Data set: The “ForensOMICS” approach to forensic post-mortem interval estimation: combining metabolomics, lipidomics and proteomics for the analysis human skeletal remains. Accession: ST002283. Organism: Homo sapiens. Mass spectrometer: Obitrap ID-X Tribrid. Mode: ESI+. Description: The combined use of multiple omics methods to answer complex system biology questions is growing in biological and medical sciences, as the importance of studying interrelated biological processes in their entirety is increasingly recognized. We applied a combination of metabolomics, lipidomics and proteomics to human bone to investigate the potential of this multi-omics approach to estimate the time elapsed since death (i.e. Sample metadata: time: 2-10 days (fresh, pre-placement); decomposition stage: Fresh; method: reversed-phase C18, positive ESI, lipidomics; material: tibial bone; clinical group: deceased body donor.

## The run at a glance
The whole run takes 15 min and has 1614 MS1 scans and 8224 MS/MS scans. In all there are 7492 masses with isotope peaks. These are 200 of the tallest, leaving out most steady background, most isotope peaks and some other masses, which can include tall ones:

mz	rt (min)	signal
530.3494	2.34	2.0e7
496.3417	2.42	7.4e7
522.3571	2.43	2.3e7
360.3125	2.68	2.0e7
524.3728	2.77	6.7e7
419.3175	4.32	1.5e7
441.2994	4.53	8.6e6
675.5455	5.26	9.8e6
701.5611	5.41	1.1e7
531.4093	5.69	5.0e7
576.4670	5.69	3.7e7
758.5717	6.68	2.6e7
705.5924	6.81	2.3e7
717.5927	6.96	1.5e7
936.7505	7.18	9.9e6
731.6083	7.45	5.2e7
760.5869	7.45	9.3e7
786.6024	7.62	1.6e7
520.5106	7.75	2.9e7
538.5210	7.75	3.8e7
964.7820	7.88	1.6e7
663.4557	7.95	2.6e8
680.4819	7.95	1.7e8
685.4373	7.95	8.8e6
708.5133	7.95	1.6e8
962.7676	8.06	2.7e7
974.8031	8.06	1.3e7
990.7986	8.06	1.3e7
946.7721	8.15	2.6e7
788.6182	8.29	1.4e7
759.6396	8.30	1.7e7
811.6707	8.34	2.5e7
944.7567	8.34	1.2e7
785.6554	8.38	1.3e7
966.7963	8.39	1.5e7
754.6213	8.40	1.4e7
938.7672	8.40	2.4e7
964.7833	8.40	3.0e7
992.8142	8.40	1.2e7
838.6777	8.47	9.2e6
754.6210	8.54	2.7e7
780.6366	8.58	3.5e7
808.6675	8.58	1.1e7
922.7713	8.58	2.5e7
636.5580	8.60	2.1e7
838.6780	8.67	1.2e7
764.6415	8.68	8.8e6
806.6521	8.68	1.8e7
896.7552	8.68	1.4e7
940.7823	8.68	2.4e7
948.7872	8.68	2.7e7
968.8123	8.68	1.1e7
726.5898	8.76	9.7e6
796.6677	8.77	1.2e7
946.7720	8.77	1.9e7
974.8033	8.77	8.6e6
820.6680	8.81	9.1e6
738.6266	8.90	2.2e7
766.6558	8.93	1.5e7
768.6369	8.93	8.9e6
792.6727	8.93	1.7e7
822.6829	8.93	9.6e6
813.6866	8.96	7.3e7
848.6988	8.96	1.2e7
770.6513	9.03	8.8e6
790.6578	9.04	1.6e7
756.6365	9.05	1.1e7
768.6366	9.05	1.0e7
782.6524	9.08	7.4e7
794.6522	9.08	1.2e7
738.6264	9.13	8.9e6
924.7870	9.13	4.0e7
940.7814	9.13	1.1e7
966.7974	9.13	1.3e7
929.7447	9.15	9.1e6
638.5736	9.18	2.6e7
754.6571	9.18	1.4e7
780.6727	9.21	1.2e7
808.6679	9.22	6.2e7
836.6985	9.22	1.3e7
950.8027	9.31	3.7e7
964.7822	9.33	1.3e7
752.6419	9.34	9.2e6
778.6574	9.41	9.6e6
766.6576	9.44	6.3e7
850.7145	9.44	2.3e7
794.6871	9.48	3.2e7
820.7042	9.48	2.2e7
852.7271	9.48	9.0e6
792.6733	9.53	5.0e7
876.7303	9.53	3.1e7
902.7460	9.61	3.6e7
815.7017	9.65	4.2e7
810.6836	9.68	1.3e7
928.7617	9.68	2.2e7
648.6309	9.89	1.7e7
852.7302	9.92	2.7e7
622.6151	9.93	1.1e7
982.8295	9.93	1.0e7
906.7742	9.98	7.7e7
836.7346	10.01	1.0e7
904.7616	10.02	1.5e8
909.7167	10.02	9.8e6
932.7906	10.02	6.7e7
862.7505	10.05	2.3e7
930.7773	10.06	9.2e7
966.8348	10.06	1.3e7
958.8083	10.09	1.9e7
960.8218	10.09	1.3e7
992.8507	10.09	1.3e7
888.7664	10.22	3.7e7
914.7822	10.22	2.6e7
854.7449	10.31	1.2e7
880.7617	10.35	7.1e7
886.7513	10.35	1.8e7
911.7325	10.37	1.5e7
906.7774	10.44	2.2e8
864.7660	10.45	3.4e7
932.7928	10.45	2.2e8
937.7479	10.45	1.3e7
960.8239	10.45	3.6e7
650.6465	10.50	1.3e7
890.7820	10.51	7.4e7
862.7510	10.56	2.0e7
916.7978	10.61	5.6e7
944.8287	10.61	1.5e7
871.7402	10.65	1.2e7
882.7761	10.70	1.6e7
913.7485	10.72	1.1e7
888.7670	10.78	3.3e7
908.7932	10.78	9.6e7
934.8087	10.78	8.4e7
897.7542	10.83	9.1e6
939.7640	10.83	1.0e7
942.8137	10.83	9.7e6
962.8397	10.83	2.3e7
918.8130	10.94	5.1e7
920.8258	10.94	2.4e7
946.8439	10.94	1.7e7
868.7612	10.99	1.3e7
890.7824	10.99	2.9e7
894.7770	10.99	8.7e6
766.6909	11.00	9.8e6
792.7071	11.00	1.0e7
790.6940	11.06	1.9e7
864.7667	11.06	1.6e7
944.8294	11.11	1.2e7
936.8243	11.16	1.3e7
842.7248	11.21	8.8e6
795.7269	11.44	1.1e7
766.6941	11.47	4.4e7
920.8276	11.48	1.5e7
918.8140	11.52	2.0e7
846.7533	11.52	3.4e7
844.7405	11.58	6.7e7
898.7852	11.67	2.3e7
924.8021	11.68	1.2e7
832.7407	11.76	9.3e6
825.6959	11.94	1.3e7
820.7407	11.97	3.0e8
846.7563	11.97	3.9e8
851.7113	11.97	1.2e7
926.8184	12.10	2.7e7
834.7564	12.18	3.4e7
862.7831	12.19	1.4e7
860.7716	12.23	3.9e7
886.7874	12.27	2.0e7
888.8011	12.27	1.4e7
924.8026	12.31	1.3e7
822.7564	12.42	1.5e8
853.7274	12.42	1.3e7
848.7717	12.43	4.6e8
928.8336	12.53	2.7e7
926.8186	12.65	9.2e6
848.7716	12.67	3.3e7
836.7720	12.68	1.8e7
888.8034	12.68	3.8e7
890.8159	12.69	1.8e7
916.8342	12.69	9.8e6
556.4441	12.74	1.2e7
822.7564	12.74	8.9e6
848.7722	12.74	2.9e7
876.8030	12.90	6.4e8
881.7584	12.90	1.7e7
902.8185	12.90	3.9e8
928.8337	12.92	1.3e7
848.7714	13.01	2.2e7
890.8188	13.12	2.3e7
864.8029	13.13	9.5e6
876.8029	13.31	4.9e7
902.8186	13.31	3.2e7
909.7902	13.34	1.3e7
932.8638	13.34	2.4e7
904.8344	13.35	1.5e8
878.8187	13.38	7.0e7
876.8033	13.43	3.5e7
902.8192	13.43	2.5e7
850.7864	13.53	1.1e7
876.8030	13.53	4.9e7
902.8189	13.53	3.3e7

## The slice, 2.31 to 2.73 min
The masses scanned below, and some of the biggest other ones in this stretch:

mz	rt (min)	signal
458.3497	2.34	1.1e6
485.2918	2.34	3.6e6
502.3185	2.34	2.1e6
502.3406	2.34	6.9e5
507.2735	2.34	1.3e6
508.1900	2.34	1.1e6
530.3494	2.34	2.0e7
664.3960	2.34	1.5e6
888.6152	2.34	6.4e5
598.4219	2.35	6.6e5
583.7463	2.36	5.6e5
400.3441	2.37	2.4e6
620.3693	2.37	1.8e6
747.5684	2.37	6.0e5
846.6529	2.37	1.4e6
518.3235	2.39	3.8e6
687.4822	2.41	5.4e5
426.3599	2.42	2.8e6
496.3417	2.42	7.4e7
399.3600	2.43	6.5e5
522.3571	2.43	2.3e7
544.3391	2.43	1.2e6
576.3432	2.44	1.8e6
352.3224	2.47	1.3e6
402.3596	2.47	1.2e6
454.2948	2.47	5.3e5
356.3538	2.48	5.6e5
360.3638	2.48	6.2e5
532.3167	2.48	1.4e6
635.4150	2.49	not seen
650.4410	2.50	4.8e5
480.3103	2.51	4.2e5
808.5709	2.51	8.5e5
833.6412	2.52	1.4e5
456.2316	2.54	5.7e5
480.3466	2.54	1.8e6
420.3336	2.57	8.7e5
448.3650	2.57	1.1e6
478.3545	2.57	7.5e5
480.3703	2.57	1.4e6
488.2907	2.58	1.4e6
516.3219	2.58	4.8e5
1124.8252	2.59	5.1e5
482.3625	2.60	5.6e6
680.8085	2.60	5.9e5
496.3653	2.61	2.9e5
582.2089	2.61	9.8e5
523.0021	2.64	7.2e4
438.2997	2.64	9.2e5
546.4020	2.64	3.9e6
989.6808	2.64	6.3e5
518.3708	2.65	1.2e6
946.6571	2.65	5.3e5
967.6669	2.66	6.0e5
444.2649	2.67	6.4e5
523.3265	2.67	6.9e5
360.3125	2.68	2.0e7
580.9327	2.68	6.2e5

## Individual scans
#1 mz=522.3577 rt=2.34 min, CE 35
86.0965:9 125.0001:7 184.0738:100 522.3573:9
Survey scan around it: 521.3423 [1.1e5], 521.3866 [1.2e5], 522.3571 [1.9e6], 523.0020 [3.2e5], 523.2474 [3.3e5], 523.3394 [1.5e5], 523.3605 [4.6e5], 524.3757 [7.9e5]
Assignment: Fragment formulas: 184.0738 C5H15NO4P+, 125.0001 C2H6O4P+, 86.0965 C5H12N+. Ion formula C26H53NO7P+; adduct and structure open. Confidence 1.00.

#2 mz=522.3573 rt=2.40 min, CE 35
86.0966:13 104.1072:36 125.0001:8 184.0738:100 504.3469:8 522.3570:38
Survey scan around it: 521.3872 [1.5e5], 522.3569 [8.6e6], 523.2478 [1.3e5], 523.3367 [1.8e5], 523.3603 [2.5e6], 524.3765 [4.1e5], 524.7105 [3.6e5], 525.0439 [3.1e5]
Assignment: Assigned product ions: 184.0738 C5H15NO4P+, 104.1072 C5H14NO+. LPC 18:1, C26H52NO7P, [M+H]+; lysophosphatidylcholine by its class-specific fragments.

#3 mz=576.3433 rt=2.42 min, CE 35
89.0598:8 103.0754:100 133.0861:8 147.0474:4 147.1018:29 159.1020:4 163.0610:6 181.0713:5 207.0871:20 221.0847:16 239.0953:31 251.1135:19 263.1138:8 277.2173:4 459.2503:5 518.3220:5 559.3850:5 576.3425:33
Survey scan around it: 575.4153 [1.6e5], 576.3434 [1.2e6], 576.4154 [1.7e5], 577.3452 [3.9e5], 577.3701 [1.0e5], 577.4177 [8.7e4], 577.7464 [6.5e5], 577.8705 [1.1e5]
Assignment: Small ions: 147.1018 C7H15O3+, 103.0754 C5H11O2+, 89.0598 C4H9O2+.

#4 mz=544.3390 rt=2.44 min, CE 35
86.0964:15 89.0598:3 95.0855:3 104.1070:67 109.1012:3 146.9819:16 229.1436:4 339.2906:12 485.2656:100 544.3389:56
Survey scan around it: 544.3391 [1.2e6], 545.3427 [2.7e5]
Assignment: Elutes with scan 2, and the two masses fit one molecule, C26H52NO7P, as [M+H]+ there and [M+Na]+ here. That would make the ion C26H52NNaO7P+.

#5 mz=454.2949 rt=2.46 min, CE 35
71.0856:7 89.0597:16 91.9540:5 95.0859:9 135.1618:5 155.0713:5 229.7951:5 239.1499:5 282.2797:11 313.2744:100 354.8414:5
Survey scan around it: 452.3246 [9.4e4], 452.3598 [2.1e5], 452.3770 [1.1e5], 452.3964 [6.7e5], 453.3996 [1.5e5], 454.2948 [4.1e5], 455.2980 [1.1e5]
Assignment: Assigned ions: 313.2744 C19H37O3+, 282.2797 C18H36NO+, 89.0597 C4H9O2+. LPE 16:0, C21H44NO7P, [M+H]+; lysophosphatidylethanolamine by its class-specific fragments.

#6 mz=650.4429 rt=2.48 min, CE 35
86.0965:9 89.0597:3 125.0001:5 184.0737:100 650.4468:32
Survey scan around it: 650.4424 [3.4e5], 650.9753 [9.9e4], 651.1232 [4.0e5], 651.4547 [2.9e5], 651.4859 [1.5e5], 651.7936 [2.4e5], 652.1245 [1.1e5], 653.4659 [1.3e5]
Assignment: Assigned product ions: 184.0737 C5H15NO4P+, 125.0001 C2H6O4P+, 86.0965 C5H12N+. Tentatively the lipid PC 25:1;O (C33H65NO9P, [M]+). Confidence 0.69.

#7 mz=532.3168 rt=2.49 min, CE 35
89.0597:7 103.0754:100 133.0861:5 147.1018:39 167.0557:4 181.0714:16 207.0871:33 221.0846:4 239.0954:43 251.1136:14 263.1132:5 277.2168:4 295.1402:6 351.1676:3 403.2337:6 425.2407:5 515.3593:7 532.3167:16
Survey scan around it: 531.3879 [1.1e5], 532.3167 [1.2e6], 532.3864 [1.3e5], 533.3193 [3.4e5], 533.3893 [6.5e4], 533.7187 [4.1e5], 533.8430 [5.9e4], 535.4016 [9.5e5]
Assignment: Tentatively the lipid LPC O-17:1 (C25H52NO6P, [M+K]+). Another ion of the same compound would help confirm this. Confidence 0.65.

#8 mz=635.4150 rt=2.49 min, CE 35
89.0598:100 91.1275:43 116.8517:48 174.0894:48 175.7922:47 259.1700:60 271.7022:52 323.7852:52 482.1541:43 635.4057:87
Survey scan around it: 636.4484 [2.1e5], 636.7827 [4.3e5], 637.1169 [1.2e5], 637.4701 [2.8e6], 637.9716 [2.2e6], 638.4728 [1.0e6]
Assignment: Best ion formula, uncertain: C34H60NaO9+. Another ion of the same compound would help confirm this.

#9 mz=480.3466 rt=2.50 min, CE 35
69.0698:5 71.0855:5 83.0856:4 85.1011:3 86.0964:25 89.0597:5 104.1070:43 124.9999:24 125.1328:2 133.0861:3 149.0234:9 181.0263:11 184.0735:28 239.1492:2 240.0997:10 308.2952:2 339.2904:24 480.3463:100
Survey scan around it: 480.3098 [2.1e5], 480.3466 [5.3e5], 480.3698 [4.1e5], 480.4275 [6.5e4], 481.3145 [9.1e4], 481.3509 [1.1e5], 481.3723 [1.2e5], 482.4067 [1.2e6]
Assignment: Peaks explained: 339.2904 C21H39O3+, 184.0735 C5H15NO4P+, 181.0263 C5H10O5P+, 124.9999 C2H6O4P+, 104.1070 C5H14NO+, 86.0964 C5H12N+. Likely formula C24H50NO6P ([M+H]+, ion C24H51NO6P+). Confidence 0.93.

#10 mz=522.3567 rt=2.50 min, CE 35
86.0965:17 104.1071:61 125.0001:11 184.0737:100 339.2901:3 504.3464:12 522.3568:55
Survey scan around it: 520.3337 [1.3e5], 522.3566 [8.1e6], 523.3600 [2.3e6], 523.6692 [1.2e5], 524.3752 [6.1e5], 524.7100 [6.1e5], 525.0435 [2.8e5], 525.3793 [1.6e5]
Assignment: Fragments: 504.3464 C26H51NO6P+, 184.0737 C5H15NO4P+, 104.1071 C5H14NO+, 86.0965 C5H12N+. lysophosphatidylcholine; LPC 18:1; C26H52NO7P; [M+H]+.

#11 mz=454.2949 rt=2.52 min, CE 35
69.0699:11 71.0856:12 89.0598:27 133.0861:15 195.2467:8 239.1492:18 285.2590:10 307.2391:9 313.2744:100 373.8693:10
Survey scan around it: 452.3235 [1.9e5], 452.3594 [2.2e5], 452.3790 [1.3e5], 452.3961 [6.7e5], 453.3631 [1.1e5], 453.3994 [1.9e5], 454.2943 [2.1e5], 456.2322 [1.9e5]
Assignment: Lipid: LPE 16:0 (C21H44NO7P, [M+H]+).

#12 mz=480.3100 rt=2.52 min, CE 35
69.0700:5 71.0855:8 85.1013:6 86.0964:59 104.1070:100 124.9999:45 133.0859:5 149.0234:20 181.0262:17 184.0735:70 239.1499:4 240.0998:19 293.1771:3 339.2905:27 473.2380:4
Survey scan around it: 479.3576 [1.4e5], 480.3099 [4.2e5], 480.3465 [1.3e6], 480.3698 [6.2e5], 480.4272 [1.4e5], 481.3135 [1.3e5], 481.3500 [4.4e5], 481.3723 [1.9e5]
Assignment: Assigned product ions: 184.0735 C5H15NO4P+, 104.1070 C5H14NO+. Ion formula C23H47NO7P+; adduct and structure open. Confidence 1.00. Class: Glycerophospholipids.

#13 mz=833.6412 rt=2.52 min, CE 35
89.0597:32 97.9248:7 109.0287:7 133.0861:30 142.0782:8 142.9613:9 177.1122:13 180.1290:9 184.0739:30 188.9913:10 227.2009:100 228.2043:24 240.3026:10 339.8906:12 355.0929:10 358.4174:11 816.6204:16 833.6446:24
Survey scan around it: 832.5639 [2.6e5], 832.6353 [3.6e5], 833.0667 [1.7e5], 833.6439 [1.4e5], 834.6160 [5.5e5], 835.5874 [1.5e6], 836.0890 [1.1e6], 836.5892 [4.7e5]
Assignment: Small ions: 109.0287 C6H5O2+, 89.0597 C4H9O2+. The spectrum may be mixed.

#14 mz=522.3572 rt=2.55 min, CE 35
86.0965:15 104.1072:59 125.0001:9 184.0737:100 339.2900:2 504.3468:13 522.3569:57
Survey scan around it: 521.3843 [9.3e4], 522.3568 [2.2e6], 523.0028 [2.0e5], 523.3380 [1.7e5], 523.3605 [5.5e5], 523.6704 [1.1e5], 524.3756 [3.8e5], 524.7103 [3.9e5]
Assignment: Assigned ions: 504.3468 C26H51NO6P+, 184.0737 C5H15NO4P+, 125.0001 C2H6O4P+, 104.1072 C5H14NO+, 86.0965 C5H12N+. lysophosphatidylcholine; LPC 18:1; C26H52NO7P; [M+H]+.

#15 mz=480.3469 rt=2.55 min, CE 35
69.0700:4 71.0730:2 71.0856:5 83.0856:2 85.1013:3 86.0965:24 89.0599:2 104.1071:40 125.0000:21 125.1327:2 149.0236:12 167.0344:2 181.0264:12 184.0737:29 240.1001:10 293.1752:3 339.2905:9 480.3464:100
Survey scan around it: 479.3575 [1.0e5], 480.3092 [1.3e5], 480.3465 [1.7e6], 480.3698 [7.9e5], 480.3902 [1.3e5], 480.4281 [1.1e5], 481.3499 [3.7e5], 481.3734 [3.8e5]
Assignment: Fragments: 184.0737 C5H15NO4P+, 104.1071 C5H14NO+. Likely formula C24H50NO6P ([M+H]+, ion C24H51NO6P+). Confidence 0.94. Class: Glycerophospholipids.

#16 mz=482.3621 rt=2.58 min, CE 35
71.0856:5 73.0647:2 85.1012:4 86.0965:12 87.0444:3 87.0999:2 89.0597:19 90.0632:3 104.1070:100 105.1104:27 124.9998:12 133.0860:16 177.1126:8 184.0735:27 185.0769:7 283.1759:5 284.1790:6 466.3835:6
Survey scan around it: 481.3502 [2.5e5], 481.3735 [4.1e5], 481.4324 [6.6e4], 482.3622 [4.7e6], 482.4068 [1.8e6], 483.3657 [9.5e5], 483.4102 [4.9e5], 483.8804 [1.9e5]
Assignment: Diagnostic: 184.0735 phosphocholine head group, 104.1070 choline. Tentative: LPC O-16:0 (C24H52NO6P, [M+H]+).

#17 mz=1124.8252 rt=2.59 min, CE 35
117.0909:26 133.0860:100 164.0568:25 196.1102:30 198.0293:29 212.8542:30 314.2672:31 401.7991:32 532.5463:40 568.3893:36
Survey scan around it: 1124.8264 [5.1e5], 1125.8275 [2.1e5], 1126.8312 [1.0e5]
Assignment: Small ions: 164.0568 C6H6N5O+, 117.0909 C6H13O2+.

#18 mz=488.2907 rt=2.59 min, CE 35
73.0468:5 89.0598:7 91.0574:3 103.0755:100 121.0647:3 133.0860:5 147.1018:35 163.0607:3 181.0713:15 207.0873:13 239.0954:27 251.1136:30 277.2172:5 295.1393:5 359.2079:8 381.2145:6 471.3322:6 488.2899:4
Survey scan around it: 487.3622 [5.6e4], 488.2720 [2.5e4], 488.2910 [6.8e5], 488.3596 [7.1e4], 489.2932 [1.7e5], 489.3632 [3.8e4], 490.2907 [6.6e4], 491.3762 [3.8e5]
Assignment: Small ions: 147.1018 C7H15O3+, 103.0755 C5H11O2+, 89.0598 C4H9O2+.

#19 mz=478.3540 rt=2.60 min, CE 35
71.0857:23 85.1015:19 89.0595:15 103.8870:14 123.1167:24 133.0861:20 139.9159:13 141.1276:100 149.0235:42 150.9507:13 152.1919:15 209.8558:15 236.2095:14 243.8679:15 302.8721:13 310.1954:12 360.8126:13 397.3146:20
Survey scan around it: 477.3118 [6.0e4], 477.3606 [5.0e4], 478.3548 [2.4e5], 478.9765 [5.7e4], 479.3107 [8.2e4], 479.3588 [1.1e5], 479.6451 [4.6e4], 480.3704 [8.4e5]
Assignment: Best ion formula, uncertain: C28H48NO5+. A better scan would help confirm this. Confidence 0.80.

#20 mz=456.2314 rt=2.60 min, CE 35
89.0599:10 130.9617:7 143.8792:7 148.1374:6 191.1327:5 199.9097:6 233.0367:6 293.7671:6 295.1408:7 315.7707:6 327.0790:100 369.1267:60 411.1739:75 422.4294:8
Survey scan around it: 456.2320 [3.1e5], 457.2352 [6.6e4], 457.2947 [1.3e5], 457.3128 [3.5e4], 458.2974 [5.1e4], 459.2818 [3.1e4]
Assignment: Candidate ion formulas, none certain: C26H35NO4P+ 0.30. Neutral losses: C2H7N to 411.1739. Small ions: 89.0599 C4H9O2+.

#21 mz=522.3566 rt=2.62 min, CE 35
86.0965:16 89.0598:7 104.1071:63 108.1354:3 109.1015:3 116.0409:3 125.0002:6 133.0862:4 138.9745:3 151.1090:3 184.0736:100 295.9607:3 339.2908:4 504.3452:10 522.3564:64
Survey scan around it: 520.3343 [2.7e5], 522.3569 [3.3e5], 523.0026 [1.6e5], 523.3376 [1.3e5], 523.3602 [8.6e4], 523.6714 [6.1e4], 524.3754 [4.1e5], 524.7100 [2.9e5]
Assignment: Peaks explained: 184.0736 C5H15NO4P+, 104.1071 C5H14NO+. Level 3: LPC 18:1 | C26H52NO7P | [M+H]+.

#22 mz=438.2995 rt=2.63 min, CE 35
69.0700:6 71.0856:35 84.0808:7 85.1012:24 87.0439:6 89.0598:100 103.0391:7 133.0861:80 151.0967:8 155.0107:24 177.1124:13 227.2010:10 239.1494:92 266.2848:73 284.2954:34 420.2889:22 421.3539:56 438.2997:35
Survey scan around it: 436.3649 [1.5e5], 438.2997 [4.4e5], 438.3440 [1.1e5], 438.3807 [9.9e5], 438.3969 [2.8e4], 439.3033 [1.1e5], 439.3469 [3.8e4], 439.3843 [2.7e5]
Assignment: Peaks explained: 266.2848 C18H36N+, 71.0856 C5H11+. Probably LPE O-16:1, C21H44NO6P, as [M+H]+. Confidence 0.90. The spectrum may be mixed.

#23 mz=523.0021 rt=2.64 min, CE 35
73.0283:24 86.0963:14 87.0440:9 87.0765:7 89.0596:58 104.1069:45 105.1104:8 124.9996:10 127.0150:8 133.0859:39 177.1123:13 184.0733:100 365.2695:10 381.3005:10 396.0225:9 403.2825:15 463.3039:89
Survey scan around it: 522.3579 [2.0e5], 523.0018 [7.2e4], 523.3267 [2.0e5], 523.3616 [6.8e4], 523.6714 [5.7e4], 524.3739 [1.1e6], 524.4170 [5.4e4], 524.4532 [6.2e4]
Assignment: Small ions: 104.1069 C5H14NO+, 89.0596 C4H9O2+, 87.0440 C4H7O2+, 86.0963 C5H12N+, 73.0283 C3H5O2+. The spectrum may be mixed.

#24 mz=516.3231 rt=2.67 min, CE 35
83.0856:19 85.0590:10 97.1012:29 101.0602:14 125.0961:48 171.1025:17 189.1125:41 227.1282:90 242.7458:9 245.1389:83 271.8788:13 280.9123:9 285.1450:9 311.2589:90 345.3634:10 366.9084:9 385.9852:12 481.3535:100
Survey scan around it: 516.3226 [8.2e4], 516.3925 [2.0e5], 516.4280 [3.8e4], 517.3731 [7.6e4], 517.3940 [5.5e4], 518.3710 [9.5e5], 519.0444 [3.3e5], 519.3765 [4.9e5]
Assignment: Small ions: 125.0961 C8H13O+, 101.0602 C5H9O2+, 97.1012 C7H13+, 83.0856 C6H11+. The spectrum may be mixed.

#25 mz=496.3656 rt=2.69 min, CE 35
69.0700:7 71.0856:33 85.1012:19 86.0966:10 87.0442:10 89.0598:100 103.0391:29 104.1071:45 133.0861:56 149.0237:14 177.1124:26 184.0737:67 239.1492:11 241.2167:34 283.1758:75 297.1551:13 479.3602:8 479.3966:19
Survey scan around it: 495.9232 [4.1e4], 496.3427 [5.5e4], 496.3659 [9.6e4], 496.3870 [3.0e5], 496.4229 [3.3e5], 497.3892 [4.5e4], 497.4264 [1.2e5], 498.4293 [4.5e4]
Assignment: Small ions: 104.1071 C5H14NO+, 103.0391 C4H7O3+, 89.0598 C4H9O2+, 85.1012 C6H13+, 71.0856 C5H11+. The spectrum may be mixed.

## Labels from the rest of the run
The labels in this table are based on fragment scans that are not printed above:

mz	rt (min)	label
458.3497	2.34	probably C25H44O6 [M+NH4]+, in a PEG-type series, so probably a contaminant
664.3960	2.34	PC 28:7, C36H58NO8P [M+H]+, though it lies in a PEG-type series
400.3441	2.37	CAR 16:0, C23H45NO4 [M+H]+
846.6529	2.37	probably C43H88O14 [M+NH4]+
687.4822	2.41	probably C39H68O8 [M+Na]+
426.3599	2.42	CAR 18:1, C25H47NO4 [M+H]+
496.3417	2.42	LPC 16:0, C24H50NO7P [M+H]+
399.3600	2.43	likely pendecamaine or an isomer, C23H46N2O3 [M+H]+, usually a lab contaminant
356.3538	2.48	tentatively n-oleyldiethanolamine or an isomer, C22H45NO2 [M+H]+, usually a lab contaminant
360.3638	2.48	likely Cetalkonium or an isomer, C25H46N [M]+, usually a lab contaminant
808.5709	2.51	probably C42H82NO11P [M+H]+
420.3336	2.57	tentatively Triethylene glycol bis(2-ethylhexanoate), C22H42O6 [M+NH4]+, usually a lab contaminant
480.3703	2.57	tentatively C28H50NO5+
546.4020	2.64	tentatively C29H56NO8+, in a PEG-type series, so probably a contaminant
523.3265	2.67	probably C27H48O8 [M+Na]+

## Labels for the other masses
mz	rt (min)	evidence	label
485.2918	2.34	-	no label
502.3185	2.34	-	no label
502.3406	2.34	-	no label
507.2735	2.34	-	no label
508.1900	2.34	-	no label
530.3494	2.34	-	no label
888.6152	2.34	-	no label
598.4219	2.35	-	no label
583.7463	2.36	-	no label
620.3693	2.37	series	likely an ethoxylated polymer, in a series 44.026 Da apart in neutral mass
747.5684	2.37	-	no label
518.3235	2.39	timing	probably [M+Na]+ of the molecule that gives 496.3417 (LPC 16:0)
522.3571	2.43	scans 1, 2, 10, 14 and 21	LPC 18:1, C26H52NO7P [M+H]+
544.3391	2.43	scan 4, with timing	probably [M+Na]+ of the molecule that gives 522.3571 (LPC 18:1)
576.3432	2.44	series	likely an ethoxylated polymer, in a series 44.026 Da apart in neutral mass
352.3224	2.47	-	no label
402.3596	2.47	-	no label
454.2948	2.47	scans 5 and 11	LPE 16:0, C21H44NO7P [M+H]+
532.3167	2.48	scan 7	tentatively LPC O-17:1, C25H52NO6P [M+K]+, though it lies in a PEG-type series
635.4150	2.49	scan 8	tentatively C34H60NaO9+ (not in the survey scan, so doubtful)
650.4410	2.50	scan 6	tentatively PC 25:1;O, C33H65NO9P [M]+
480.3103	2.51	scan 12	C23H47NO7P+
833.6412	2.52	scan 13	no label
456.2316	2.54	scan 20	no label
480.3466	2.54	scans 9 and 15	probably C24H50NO6P [M+H]+
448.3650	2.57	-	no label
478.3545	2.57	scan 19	tentatively C28H48NO5+
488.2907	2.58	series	likely an ethoxylated polymer, in a series 44.026 Da apart in neutral mass
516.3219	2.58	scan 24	no label
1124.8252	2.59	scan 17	no label
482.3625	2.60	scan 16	tentatively LPC O-16:0 or an isomer, C24H52NO6P [M+H]+
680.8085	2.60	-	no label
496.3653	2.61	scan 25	no label
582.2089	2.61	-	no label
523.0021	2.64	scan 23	no label
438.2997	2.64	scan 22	likely LPE O-16:1, C21H44NO6P [M+H]+ (the spectrum may be mixed)
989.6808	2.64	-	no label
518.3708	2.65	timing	probably [M+NH4]+ of the molecule that gives 523.3265 (C27H48O8)
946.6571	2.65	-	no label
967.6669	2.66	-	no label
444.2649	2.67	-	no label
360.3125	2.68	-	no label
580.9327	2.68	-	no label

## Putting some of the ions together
- At 2.42 min, 2 masses probably come from one molecule, LPC 16:0 (C24H50NO7P): 496.3417 [M+H]+ and 518.3235 [M+Na]+.
- At 2.43 min, 2 masses probably come from one molecule, LPC 18:1 (C26H52NO7P): 522.3571 [M+H]+ and 544.3391 [M+Na]+.
- At 2.67 min, 2 masses probably come from one molecule, C27H48O8: 523.3265 [M+Na]+ and 518.3708 [M+NH4]+.